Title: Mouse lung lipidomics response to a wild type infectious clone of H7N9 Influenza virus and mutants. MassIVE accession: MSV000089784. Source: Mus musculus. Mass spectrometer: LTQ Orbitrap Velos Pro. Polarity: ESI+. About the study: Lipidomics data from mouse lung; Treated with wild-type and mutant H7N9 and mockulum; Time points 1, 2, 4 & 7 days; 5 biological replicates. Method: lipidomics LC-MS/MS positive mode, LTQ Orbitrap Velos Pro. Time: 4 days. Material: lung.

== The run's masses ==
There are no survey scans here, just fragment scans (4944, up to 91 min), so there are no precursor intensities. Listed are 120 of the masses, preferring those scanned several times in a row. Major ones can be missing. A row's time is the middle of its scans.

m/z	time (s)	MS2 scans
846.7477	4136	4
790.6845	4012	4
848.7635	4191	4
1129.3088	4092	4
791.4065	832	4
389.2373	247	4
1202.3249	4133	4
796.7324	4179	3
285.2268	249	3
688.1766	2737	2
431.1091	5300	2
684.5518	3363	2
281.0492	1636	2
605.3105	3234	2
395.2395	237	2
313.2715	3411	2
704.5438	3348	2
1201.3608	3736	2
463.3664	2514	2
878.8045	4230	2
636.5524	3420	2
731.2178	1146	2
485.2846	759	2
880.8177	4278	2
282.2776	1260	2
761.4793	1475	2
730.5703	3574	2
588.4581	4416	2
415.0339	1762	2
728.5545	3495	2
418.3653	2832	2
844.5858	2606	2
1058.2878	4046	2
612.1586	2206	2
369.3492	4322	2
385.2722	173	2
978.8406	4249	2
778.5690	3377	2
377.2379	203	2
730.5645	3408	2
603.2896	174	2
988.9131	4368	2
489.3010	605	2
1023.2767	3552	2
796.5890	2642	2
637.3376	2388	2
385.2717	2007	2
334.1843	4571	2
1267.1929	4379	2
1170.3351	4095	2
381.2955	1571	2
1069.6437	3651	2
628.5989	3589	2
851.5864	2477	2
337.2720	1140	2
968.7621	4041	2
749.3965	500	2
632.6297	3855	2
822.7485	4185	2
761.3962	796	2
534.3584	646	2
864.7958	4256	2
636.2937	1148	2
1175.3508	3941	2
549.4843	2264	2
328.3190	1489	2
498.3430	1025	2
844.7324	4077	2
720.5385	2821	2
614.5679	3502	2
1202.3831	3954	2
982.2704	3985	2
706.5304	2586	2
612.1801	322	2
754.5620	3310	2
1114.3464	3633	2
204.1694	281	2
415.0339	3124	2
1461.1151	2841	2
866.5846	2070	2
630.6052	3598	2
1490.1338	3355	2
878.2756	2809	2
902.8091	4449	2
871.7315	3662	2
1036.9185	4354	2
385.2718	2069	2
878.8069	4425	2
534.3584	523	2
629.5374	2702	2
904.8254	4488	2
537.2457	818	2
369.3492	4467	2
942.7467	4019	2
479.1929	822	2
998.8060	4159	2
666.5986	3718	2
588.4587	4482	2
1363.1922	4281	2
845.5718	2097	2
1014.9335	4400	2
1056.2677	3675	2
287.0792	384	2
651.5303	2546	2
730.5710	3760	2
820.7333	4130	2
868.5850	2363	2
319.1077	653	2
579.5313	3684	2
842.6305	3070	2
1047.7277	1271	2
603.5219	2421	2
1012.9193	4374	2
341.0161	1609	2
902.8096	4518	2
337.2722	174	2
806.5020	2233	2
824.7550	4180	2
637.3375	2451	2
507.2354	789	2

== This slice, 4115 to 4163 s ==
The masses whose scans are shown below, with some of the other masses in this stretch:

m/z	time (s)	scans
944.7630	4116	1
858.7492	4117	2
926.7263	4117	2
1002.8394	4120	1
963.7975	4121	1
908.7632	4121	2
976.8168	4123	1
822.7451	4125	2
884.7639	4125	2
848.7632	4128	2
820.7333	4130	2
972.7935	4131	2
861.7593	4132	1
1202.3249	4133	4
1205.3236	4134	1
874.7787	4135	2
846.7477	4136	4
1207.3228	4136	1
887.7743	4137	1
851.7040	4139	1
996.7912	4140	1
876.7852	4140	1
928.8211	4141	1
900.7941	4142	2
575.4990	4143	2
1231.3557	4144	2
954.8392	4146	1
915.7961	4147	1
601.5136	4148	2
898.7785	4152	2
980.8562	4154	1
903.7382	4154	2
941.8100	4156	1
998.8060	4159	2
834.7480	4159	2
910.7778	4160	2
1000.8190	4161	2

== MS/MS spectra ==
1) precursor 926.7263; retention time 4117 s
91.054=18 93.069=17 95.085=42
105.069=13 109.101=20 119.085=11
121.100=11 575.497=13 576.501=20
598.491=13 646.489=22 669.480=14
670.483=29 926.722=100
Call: By mass alone: 121.100 C9H13+, 119.085 C9H11+, 109.101 C8H13+, 105.069 C8H9+, 95.085 C7H11+, 93.069 C7H9+, 91.054 C7H7+. Formula: undetermined. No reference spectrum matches.

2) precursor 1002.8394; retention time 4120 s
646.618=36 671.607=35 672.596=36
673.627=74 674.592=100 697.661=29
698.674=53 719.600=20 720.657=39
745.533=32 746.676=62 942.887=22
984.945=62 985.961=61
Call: Tentative composition C65H112NO6+. A better scan would help confirm this.

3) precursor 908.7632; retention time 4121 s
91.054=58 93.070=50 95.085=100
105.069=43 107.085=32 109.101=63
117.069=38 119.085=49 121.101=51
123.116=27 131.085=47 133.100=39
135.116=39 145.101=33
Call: Likely formula C58H98O6 ([M+NH4]+, ion C58H102NO6+). Likely class: Glycerolipids.
Fragment ions: 91.054: C7H7+ | 93.070: C7H9+ | 95.085: C7H11+ | 105.069: C8H9+ | 107.085: C8H11+ | 109.101: C8H13+ | 117.069: C9H9+ | 119.085: C9H11+ | 121.101: C9H13+ | 123.116: C9H15+ | 131.085: C10H11+ | 133.100: C10H13+ | 135.116: C10H15+ | 145.101: C11H13+

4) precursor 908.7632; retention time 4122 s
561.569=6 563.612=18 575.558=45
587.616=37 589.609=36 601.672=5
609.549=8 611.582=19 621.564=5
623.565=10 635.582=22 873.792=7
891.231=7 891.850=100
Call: Tentative composition C58H102NO6+.

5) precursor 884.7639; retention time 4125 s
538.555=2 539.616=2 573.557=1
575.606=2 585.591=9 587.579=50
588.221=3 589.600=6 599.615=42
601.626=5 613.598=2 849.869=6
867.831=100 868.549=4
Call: Tentative composition C56H102NO6+. Some main peaks are unassigned, so the spectrum may be mixed.

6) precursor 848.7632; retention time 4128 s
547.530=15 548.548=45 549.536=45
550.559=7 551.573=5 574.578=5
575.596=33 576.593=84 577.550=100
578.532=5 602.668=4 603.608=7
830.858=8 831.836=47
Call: Tentative composition C53H102NO6+.

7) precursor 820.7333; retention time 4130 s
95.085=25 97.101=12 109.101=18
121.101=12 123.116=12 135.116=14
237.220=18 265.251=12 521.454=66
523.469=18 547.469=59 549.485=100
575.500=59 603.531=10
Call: Lipid: TG 48:2 (C51H94O6, [M+NH4]+). Only the total of carbons and double bonds is known.
Fragment ions: 95.085: C7H11+ | 97.101: C7H13+ | 109.101: C8H13+ | 121.101: C9H13+ | 123.116: C9H15+ | 135.116: C10H15+ | 237.220: C16H29O+ | 265.251: C18H33O+ | 521.454: C33H61O4+ | 523.469: C33H63O4+ | 547.469: C35H63O4+ | 549.485: C35H65O4+ | 575.500: C37H67O4+ | 603.531: C39H71O4+

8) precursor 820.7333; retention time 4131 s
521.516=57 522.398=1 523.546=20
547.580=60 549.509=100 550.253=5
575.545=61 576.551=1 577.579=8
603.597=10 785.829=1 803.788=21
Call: Composition C51H98NO6+; not identified further. Likely class: Glycerolipids. A better scan would help confirm this.
Fragment ions: 547.580: C38H75O+

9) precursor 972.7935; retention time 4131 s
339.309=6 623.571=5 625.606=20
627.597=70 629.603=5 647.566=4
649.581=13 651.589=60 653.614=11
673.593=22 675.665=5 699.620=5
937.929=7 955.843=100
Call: Tentative composition C63H106NO6+.

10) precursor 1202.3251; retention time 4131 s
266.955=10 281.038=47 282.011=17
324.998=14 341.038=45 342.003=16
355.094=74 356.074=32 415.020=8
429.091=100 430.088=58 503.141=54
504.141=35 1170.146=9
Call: Reads as siloxane background ion. A better scan would help confirm this.

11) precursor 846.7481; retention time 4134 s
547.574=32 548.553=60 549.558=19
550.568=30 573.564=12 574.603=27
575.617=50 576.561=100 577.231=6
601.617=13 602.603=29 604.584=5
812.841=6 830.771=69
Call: Composition C53H100NO6+; not identified further. A better scan would help confirm this.

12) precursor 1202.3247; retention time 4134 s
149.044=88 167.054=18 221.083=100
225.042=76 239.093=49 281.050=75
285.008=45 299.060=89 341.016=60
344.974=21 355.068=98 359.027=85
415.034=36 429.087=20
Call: By mass alone: 149.044 C5H9O5+. Formula: undetermined. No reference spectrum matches.

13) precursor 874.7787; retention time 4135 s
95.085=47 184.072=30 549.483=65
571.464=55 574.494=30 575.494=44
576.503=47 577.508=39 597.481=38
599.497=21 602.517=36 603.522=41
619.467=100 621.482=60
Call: Composition C55H104NO6+; not identified further.

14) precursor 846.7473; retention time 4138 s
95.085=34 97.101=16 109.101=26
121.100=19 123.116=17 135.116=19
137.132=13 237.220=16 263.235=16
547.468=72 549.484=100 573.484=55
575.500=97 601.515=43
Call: Level 3: TG 50:3 | C53H96O6 | [M+NH4]+. Sum composition; the individual chains are not resolved.
Fragment ions: 95.085: C7H11+ | 97.101: C7H13+ | 109.101: C8H13+ | 121.100: C9H13+ | 123.116: C9H15+ | 135.116: C10H15+ | 137.132: C10H17+ | 237.220: C16H29O+ | 263.235: C18H31O+ | 547.468: C35H63O4+ | 549.484: C35H65O4+ | 573.484: C37H65O4+ | 575.500: C37H67O4+ | 601.515: C39H69O4+

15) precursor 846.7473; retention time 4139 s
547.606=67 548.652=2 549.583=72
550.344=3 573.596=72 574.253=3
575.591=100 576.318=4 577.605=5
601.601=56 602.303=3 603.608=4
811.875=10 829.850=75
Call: Composition C53H100NO6+; not identified further. A better scan would help confirm this.

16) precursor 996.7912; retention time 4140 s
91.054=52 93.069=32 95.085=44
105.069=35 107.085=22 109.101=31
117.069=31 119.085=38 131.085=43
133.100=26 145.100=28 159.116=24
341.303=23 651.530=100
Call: Level 3: TG 62:12 | C65H102O6 | [M+NH4]+. Only the total of carbons and double bonds is known.
Fragment ions: 91.054: C7H7+ | 93.069: C7H9+ | 95.085: C7H11+ | 105.069: C8H9+ | 107.085: C8H11+ | 109.101: C8H13+ | 117.069: C9H9+ | 119.085: C9H11+ | 131.085: C10H11+ | 133.100: C10H13+ | 145.100: C11H13+ | 159.116: C12H15+ | 341.303: C21H41O3+ | 651.530: C43H71O4+

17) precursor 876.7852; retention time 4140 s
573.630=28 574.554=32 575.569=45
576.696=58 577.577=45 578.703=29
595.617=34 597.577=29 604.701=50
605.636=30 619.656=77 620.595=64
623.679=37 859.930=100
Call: Tentative composition C55H104NO6+. The selected precursor is its M+2 isotope peak.

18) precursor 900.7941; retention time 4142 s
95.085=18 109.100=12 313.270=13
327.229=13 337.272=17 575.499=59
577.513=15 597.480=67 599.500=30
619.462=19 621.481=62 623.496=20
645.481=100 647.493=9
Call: Composition C57H106NO6+; not identified further. Some main peaks are unassigned, so the spectrum may be mixed.

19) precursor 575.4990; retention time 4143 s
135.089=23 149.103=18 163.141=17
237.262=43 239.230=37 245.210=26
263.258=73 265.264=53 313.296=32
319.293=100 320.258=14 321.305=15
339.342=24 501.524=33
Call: Composition C37H67O4+; not identified further. A better scan would help confirm this. Some main peaks are unassigned, so the spectrum may be mixed.

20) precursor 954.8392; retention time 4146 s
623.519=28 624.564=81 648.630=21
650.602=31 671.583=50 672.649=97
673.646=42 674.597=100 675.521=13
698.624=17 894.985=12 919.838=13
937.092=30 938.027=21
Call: Tentative composition C61H112NO6+. A better scan would help confirm this.
Fragment ions: 671.583: C43H77NO4+• | 672.649: C41H86NO5+ | 673.646: C45H85O3+ | 698.624: C42H84NO6+

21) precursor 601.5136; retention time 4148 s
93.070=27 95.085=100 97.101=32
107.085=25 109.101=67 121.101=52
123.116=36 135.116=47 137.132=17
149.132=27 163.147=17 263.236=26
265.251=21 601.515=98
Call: Likely formula C39H70O5 ([M+H-H2O]+, ion C39H69O4+).
Fragment ions: 93.070: C7H9+ | 95.085: C7H11+ | 97.101: C7H13+ | 107.085: C8H11+ | 109.101: C8H13+ | 121.101: C9H13+ | 123.116: C9H15+ | 135.116: C10H15+ | 137.132: C10H17+ | 149.132: C11H17+ | 163.147: C12H19+ | 263.236: C18H31O+ | 265.251: C18H33O+ | 601.515: C39H69O4+ precursor

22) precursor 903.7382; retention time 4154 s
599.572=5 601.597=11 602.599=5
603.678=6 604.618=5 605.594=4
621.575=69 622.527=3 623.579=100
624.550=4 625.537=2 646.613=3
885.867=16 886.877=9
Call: Composition C57H100NaO6+; not identified further. A better scan would help confirm this.

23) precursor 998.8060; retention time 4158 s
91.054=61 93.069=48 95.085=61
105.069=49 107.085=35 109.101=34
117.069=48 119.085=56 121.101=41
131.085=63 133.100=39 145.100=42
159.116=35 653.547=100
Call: Level 3: TG 62:11 | C65H104O6 | [M+NH4]+. Sum composition; the individual chains are not resolved.
Fragment ions: 91.054: C7H7+ | 93.069: C7H9+ | 95.085: C7H11+ | 105.069: C8H9+ | 107.085: C8H11+ | 109.101: C8H13+ | 117.069: C9H9+ | 119.085: C9H11+ | 121.101: C9H13+ | 131.085: C10H11+ | 133.100: C10H13+ | 145.100: C11H13+ | 159.116: C12H15+ | 653.547: C43H73O4+

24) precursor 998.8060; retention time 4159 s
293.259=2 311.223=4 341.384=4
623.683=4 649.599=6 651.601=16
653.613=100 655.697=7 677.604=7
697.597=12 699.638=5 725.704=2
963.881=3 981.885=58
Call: Composition C65H108NO6+; not identified further. A better scan would help confirm this.

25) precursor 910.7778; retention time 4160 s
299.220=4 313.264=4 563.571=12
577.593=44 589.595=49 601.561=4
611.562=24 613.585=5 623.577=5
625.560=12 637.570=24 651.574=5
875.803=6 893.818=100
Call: Tentative composition C58H104NO6+. A better scan would help confirm this.

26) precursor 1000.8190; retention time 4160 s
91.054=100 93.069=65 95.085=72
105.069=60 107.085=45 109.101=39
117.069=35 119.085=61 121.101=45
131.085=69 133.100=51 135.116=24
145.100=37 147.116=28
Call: By mass alone: 147.116 C11H15+, 145.100 C11H13+, 135.116 C10H15+, 133.100 C10H13+, 131.085 C10H11+, 121.101 C9H13+, 119.085 C9H11+, 117.069 C9H9+, 109.101 C8H13+, 107.085 C8H11+, 105.069 C8H9+, 95.085 C7H11+, 93.069 C7H9+, 91.054 C7H7+. Formula: undetermined. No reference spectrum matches.

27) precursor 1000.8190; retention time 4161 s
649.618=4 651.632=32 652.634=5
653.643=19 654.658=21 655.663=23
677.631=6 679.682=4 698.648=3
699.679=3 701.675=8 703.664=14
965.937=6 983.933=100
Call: Tentative composition C65H108NO6+. The selected precursor is its M+2 isotope peak.

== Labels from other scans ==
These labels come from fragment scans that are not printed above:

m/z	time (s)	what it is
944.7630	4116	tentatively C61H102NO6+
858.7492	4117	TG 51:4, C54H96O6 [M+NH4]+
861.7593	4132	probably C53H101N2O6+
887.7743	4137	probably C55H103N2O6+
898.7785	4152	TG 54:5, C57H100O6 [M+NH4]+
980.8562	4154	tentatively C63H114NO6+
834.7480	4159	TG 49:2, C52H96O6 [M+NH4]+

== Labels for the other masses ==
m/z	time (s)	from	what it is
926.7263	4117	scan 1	unknown
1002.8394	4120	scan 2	tentatively C65H112NO6+
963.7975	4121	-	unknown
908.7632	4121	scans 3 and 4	probably C58H98O6 [M+NH4]+
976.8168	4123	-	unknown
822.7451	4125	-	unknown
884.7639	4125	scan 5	tentatively C56H102NO6+ (the spectrum may be mixed)
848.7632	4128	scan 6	tentatively C53H102NO6+
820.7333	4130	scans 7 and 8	TG 48:2, C51H94O6 [M+NH4]+
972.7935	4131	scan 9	tentatively C63H106NO6+
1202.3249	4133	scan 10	probably a siloxane background ion
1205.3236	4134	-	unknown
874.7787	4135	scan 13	probably C55H104NO6+
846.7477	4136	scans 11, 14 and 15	TG 50:3, C53H96O6 [M+NH4]+
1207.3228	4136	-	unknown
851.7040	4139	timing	probably [M+Na]+ of the molecule that gives 846.7477 (TG 50:3)
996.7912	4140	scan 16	TG 62:12, C65H102O6 [M+NH4]+
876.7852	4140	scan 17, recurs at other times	perhaps an isotope peak of C55H104NO6+ (perhaps background, or a peak's tail)
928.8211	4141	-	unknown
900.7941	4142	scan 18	probably C57H106NO6+ (the spectrum may be mixed)
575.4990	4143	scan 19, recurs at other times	probably C37H67O4+ (the spectrum may be mixed) (perhaps background, or a peak's tail)
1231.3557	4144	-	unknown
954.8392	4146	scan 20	tentatively C61H112NO6+
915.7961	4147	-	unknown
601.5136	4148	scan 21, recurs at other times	probably C39H70O5 [M+H-H2O]+ (perhaps background, or a peak's tail)
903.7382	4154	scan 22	probably C57H100NaO6+
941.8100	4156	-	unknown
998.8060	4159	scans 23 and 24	TG 62:11, C65H104O6 [M+NH4]+
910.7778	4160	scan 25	tentatively C58H104NO6+
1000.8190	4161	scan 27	perhaps an isotope peak of C65H108NO6+

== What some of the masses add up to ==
- At 4136 s, 2 masses probably come from one molecule, TG 50:3 (C53H96O6): 846.7477 [M+NH4]+ and 851.7040 [M+Na]+.